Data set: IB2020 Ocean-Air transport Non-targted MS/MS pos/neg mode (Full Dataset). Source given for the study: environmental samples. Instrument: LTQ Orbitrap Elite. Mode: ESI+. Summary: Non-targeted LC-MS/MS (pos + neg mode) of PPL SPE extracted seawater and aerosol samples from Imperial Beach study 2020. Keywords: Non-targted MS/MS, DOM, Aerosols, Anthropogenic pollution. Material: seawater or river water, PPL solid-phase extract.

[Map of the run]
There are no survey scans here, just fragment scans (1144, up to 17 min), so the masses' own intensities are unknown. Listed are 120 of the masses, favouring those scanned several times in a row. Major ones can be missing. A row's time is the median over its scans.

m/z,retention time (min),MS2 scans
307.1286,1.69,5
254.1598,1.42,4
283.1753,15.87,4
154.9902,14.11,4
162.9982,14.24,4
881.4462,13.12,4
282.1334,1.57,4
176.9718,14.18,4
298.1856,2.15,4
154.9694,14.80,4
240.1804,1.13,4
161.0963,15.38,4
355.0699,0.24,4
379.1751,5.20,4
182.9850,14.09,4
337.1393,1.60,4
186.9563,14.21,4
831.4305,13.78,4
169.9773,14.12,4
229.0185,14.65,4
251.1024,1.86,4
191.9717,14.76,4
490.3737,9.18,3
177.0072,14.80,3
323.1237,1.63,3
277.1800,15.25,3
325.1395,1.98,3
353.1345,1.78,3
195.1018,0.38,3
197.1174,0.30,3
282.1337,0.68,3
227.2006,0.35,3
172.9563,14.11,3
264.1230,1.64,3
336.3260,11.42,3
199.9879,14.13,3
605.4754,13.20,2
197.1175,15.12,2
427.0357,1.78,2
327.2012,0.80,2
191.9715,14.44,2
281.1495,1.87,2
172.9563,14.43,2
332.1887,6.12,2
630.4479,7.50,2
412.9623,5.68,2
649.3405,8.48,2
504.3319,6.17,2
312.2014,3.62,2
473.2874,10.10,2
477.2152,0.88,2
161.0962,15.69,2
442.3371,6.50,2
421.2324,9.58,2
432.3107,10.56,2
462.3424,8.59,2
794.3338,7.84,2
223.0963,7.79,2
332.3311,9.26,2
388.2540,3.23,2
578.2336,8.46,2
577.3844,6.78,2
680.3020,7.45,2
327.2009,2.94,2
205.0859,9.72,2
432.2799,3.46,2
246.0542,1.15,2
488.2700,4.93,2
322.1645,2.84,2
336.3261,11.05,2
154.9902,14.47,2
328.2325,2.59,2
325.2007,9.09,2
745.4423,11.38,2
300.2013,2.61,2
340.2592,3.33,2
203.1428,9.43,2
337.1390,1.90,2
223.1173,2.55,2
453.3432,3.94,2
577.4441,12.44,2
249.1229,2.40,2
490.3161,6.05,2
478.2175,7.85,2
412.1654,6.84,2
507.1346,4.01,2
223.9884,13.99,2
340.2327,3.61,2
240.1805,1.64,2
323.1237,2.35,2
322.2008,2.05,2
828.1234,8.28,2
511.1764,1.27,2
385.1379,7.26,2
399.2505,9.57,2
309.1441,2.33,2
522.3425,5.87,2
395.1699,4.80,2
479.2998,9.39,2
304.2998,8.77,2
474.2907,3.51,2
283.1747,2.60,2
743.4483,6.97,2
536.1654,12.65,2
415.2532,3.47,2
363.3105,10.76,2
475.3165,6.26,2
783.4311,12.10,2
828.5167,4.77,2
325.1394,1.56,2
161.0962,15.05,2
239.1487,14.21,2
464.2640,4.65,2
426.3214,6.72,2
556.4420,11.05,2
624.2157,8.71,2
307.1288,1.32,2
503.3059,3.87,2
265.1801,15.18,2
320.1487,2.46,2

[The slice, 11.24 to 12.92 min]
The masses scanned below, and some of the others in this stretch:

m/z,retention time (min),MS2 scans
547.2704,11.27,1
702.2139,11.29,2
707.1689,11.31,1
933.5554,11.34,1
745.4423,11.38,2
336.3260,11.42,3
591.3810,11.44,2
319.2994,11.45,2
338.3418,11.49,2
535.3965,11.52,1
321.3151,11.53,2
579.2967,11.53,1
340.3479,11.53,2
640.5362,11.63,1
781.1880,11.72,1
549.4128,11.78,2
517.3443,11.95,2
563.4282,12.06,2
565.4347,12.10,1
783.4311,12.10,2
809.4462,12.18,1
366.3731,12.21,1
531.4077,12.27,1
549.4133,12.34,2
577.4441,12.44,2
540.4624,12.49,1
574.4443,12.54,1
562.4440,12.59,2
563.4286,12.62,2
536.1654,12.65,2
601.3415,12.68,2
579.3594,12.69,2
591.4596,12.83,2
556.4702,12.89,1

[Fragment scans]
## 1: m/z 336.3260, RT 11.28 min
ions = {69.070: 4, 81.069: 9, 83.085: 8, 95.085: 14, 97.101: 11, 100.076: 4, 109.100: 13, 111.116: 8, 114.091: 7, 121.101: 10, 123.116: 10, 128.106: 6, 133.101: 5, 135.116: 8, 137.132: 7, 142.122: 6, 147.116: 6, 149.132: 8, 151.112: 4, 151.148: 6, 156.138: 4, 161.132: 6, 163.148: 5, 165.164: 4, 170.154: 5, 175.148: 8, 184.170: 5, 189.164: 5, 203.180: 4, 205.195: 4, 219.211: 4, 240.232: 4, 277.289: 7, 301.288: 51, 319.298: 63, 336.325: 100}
Composition C22H42NO+; not identified further.
Peak formulas, by exact mass:
  69.070 C5H9+
  81.069 C6H9+
  83.085 C6H11+
  95.085 C7H11+
  97.101 C7H13+
  100.076 C5H10NO+
  109.100 C8H13+
  111.116 C8H15+
  114.091 C6H12NO+
  121.101 C9H13+
  123.116 C9H15+
  128.106 C7H14NO+
  133.101 C10H13+
  135.116 C10H15+
  137.132 C10H17+
  142.122 C8H16NO+
  147.116 C11H15+
  149.132 C11H17+
  151.112 C10H15O+
  151.148 C11H19+
  156.138 C9H18NO+
  161.132 C12H17+
  163.148 C12H19+
  165.164 C12H21+
  170.154 C10H20NO+
  175.148 C13H19+
  205.195 C15H25+
  301.288 C22H37+
  319.298 C22H39O+
  336.325 precursor

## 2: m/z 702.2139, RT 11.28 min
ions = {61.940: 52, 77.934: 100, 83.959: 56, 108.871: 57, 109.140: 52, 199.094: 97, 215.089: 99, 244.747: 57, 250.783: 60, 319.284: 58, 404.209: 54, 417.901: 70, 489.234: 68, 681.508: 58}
Reads as siloxane background ion. This scan alone may not settle the call.

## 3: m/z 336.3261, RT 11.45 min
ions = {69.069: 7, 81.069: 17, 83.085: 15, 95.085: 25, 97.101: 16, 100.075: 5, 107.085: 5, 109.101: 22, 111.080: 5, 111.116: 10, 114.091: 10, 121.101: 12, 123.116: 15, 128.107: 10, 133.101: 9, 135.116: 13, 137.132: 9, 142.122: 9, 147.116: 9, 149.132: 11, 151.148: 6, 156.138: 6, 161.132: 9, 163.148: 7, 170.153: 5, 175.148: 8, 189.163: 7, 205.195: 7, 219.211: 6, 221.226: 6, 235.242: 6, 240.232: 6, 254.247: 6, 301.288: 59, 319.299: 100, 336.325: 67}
Composition C22H42NO+; not identified further.
Peak formulas, by exact mass:
  69.069 C5H9+
  81.069 C6H9+
  83.085 C6H11+
  95.085 C7H11+
  97.101 C7H13+
  100.075 C5H10NO+
  107.085 C8H11+
  109.101 C8H13+
  111.080 C7H11O+
  111.116 C8H15+
  114.091 C6H12NO+
  121.101 C9H13+
  123.116 C9H15+
  128.107 C7H14NO+
  133.101 C10H13+
  135.116 C10H15+
  137.132 C10H17+
  142.122 C8H16NO+
  147.116 C11H15+
  149.132 C11H17+
  151.148 C11H19+
  156.138 C9H18NO+
  161.132 C12H17+
  163.148 C12H19+
  170.153 C10H20NO+
  175.148 C13H19+
  205.195 C15H25+
  219.211 C16H27+
  221.226 C16H29+
  235.242 C17H31+
  240.232 C15H30NO+
  254.247 C16H32NO+
  301.288 C22H37+
  319.299 C22H39O+
  336.325 precursor

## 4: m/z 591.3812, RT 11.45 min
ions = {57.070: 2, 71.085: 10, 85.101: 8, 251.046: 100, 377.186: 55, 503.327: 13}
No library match. Candidate ion formulas, none certain: C34H56O6P+ 0.55. The first would be C34H55O6P as [M+H]+. If C34H56O6P+: fragments: 503.327 C30H48O4P+, 377.186 C21H30O4P+, 251.046 C12H12O4P+, 85.101 C6H13+, 71.085 C5H11+.

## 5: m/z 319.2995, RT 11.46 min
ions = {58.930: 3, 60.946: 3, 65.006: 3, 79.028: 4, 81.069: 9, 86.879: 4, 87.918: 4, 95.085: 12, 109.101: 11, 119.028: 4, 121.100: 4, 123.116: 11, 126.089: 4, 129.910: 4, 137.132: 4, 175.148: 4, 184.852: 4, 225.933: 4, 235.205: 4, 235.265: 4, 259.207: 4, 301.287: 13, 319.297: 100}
Composition C22H39O+; not identified further.
Peak formulas, by exact mass:
  81.069 C6H9+
  95.085 C7H11+
  109.101 C8H13+
  121.100 C9H13+
  123.116 C9H15+
  137.132 C10H17+
  175.148 C13H19+
  235.205 C16H27O+
  301.287 C22H37+
  319.297 precursor

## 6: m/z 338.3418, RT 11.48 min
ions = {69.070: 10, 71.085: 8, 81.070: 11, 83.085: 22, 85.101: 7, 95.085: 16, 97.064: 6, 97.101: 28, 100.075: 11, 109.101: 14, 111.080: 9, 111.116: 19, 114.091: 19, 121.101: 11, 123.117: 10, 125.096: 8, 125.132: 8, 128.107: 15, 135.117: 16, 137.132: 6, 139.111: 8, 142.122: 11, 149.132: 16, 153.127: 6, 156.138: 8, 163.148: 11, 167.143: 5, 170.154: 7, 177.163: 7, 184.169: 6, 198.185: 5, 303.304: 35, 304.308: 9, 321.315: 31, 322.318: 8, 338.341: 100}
Lipid FA 22:1 amide (C22H43NO, [M+H]+), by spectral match. Belongs to fatty acid amide.
Peak formulas, by exact mass:
  81.070 C6H9+
  83.085 C6H11+
  85.101 C6H13+
  95.085 C7H11+
  97.064 C6H9O+
  97.101 C7H13+
  100.075 C5H10NO+
  109.101 C8H13+
  111.080 C7H11O+
  111.116 C8H15+
  114.091 C6H12NO+
  121.101 C9H13+
  123.117 C9H15+
  125.096 C8H13O+
  125.132 C9H17+
  128.107 C7H14NO+
  135.117 C10H15+
  137.132 C10H17+
  139.111 C9H15O+
  142.122 C8H16NO+
  149.132 C11H17+
  153.127 C10H17O+
  156.138 C9H18NO+
  163.148 C12H19+
  170.154 C10H20NO+
  177.163 C13H21+
  184.169 C11H22NO+
  198.185 C12H24NO+
  303.304 C22H39+
  321.315 C22H41O+
  338.341 precursor

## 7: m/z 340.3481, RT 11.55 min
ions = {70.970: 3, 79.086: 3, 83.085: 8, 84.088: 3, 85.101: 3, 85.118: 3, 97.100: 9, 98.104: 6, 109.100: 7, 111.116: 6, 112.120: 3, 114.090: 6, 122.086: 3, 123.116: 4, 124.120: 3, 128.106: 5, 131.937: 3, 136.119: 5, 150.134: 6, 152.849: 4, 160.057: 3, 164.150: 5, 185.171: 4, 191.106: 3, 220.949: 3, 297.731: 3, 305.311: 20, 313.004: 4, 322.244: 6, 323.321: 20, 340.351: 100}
Composition C22H44NO+; not identified further. What was isolated is the M+2 isotope of that ion.

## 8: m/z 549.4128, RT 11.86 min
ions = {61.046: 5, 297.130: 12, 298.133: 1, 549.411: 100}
Tentative composition C31H58NaO6+. This scan alone may not settle the call.
Peak formulas, by exact mass:
  297.130 C13H22NaO6+
  549.411 precursor

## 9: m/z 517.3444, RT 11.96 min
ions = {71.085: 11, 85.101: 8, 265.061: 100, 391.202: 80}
Tentative composition C31H50O4P+. Class: Organic phosphoric acids and derivatives.
Peak formulas, by exact mass:
  71.085 C5H11+
  85.101 C6H13+
  265.061 C13H14O4P+
  391.202 C22H32O4P+

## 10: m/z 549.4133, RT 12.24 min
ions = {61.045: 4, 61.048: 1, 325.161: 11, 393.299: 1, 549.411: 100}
Tentative composition C31H58NaO6+. This scan alone may not settle the call.
Peak formulas, by exact mass:
  325.161 C15H26NaO6+
  393.299 C24H41O4+
  549.411 precursor

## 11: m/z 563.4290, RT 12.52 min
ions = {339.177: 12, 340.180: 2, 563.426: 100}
Tentative composition C32H60NaO6+.
Peak formulas, by exact mass:
  339.177 C16H28NaO6+
  563.426 precursor

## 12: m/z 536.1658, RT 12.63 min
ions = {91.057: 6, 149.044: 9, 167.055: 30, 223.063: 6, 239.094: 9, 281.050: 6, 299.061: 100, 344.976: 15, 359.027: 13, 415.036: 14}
Reads as siloxane background ion.

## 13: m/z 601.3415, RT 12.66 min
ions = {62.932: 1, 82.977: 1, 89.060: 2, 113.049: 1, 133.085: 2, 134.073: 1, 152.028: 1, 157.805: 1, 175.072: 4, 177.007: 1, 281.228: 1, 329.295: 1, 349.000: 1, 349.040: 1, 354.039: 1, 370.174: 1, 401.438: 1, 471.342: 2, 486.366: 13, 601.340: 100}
Composition C36H51NaO4P+; not identified further. This ion alone may not settle the call.

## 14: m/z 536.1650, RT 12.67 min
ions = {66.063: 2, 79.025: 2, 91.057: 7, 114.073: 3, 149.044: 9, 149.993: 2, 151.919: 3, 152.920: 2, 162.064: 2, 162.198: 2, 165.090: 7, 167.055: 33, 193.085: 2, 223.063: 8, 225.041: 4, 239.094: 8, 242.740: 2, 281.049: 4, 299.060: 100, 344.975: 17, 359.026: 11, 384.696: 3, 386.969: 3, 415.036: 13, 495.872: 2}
Reads as siloxane background ion.

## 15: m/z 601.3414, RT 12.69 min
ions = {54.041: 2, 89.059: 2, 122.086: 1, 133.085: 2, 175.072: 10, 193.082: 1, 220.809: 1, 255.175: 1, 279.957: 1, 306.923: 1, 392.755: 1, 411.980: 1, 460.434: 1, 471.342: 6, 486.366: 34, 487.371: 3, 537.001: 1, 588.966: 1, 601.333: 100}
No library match. No formula scored well. Small ions: 133.085 C6H13O3+, 89.059 C4H9O2+.

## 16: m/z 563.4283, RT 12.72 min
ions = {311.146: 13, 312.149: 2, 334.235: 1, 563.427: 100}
Tentative composition C32H60NaO6+. This scan alone may not settle the call.
Peak formulas, by exact mass:
  311.146 C14H24NaO6+
  563.427 precursor

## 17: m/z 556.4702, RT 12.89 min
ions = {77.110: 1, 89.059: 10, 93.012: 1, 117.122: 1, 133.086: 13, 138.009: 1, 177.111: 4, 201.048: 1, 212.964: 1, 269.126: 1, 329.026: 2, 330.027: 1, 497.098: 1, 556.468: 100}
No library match. No formula scored well. Small ions: 133.086 C6H13O3+, 89.059 C4H9O2+. Possible markers: 133.086 (polyethylene glycol unit), 89.059 (polyethylene glycol unit).

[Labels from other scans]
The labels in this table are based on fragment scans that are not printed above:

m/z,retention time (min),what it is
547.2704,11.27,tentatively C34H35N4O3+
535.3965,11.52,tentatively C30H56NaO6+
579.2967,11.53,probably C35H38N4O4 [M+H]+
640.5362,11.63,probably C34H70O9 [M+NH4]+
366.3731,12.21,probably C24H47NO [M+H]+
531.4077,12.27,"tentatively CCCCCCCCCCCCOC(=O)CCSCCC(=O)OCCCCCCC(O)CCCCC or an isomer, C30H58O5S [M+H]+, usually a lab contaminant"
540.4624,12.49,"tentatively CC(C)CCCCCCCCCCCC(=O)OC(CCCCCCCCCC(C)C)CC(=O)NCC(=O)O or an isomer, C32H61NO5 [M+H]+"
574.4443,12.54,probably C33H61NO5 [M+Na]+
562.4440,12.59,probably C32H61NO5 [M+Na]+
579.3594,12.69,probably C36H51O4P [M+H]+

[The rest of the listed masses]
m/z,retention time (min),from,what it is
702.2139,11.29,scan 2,probably a siloxane background ion
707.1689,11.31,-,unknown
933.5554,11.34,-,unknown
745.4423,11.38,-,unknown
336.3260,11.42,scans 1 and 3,C22H42NO+
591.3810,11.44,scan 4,unknown
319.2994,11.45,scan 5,C22H39O+
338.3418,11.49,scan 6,"putatively FA 22:1 amide, C22H43NO [M+H]+, usually a lab contaminant"
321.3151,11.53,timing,"probably [M+H-NH3]+ of the molecule that gives 338.3418 (putatively FA 22:1 amide), usually a lab contaminant"
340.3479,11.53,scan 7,perhaps an isotope peak of C22H44NO+
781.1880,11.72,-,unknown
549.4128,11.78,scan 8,tentatively C31H58NaO6+
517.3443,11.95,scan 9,tentatively C31H50O4P+
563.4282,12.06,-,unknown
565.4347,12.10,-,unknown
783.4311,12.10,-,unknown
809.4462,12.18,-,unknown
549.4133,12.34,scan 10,tentatively C31H58NaO6+
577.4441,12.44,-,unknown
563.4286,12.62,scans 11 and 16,tentatively C32H60NaO6+
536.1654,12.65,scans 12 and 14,probably a siloxane background ion
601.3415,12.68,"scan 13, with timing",probably [M+Na]+ of the molecule that gives 579.3594 (C36H51O4P)
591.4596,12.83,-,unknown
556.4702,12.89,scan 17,unknown

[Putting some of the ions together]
- At 11.49 min, 2 masses probably come from one molecule, putatively FA 22:1 amide (C22H43NO), usually a lab contaminant: 338.3418 [M+H]+ and 321.3151 [M+H-NH3]+.
- At 12.69 min, 2 masses probably come from one molecule, C36H51O4P: 579.3594 [M+H]+ and 601.3415 [M+Na]+.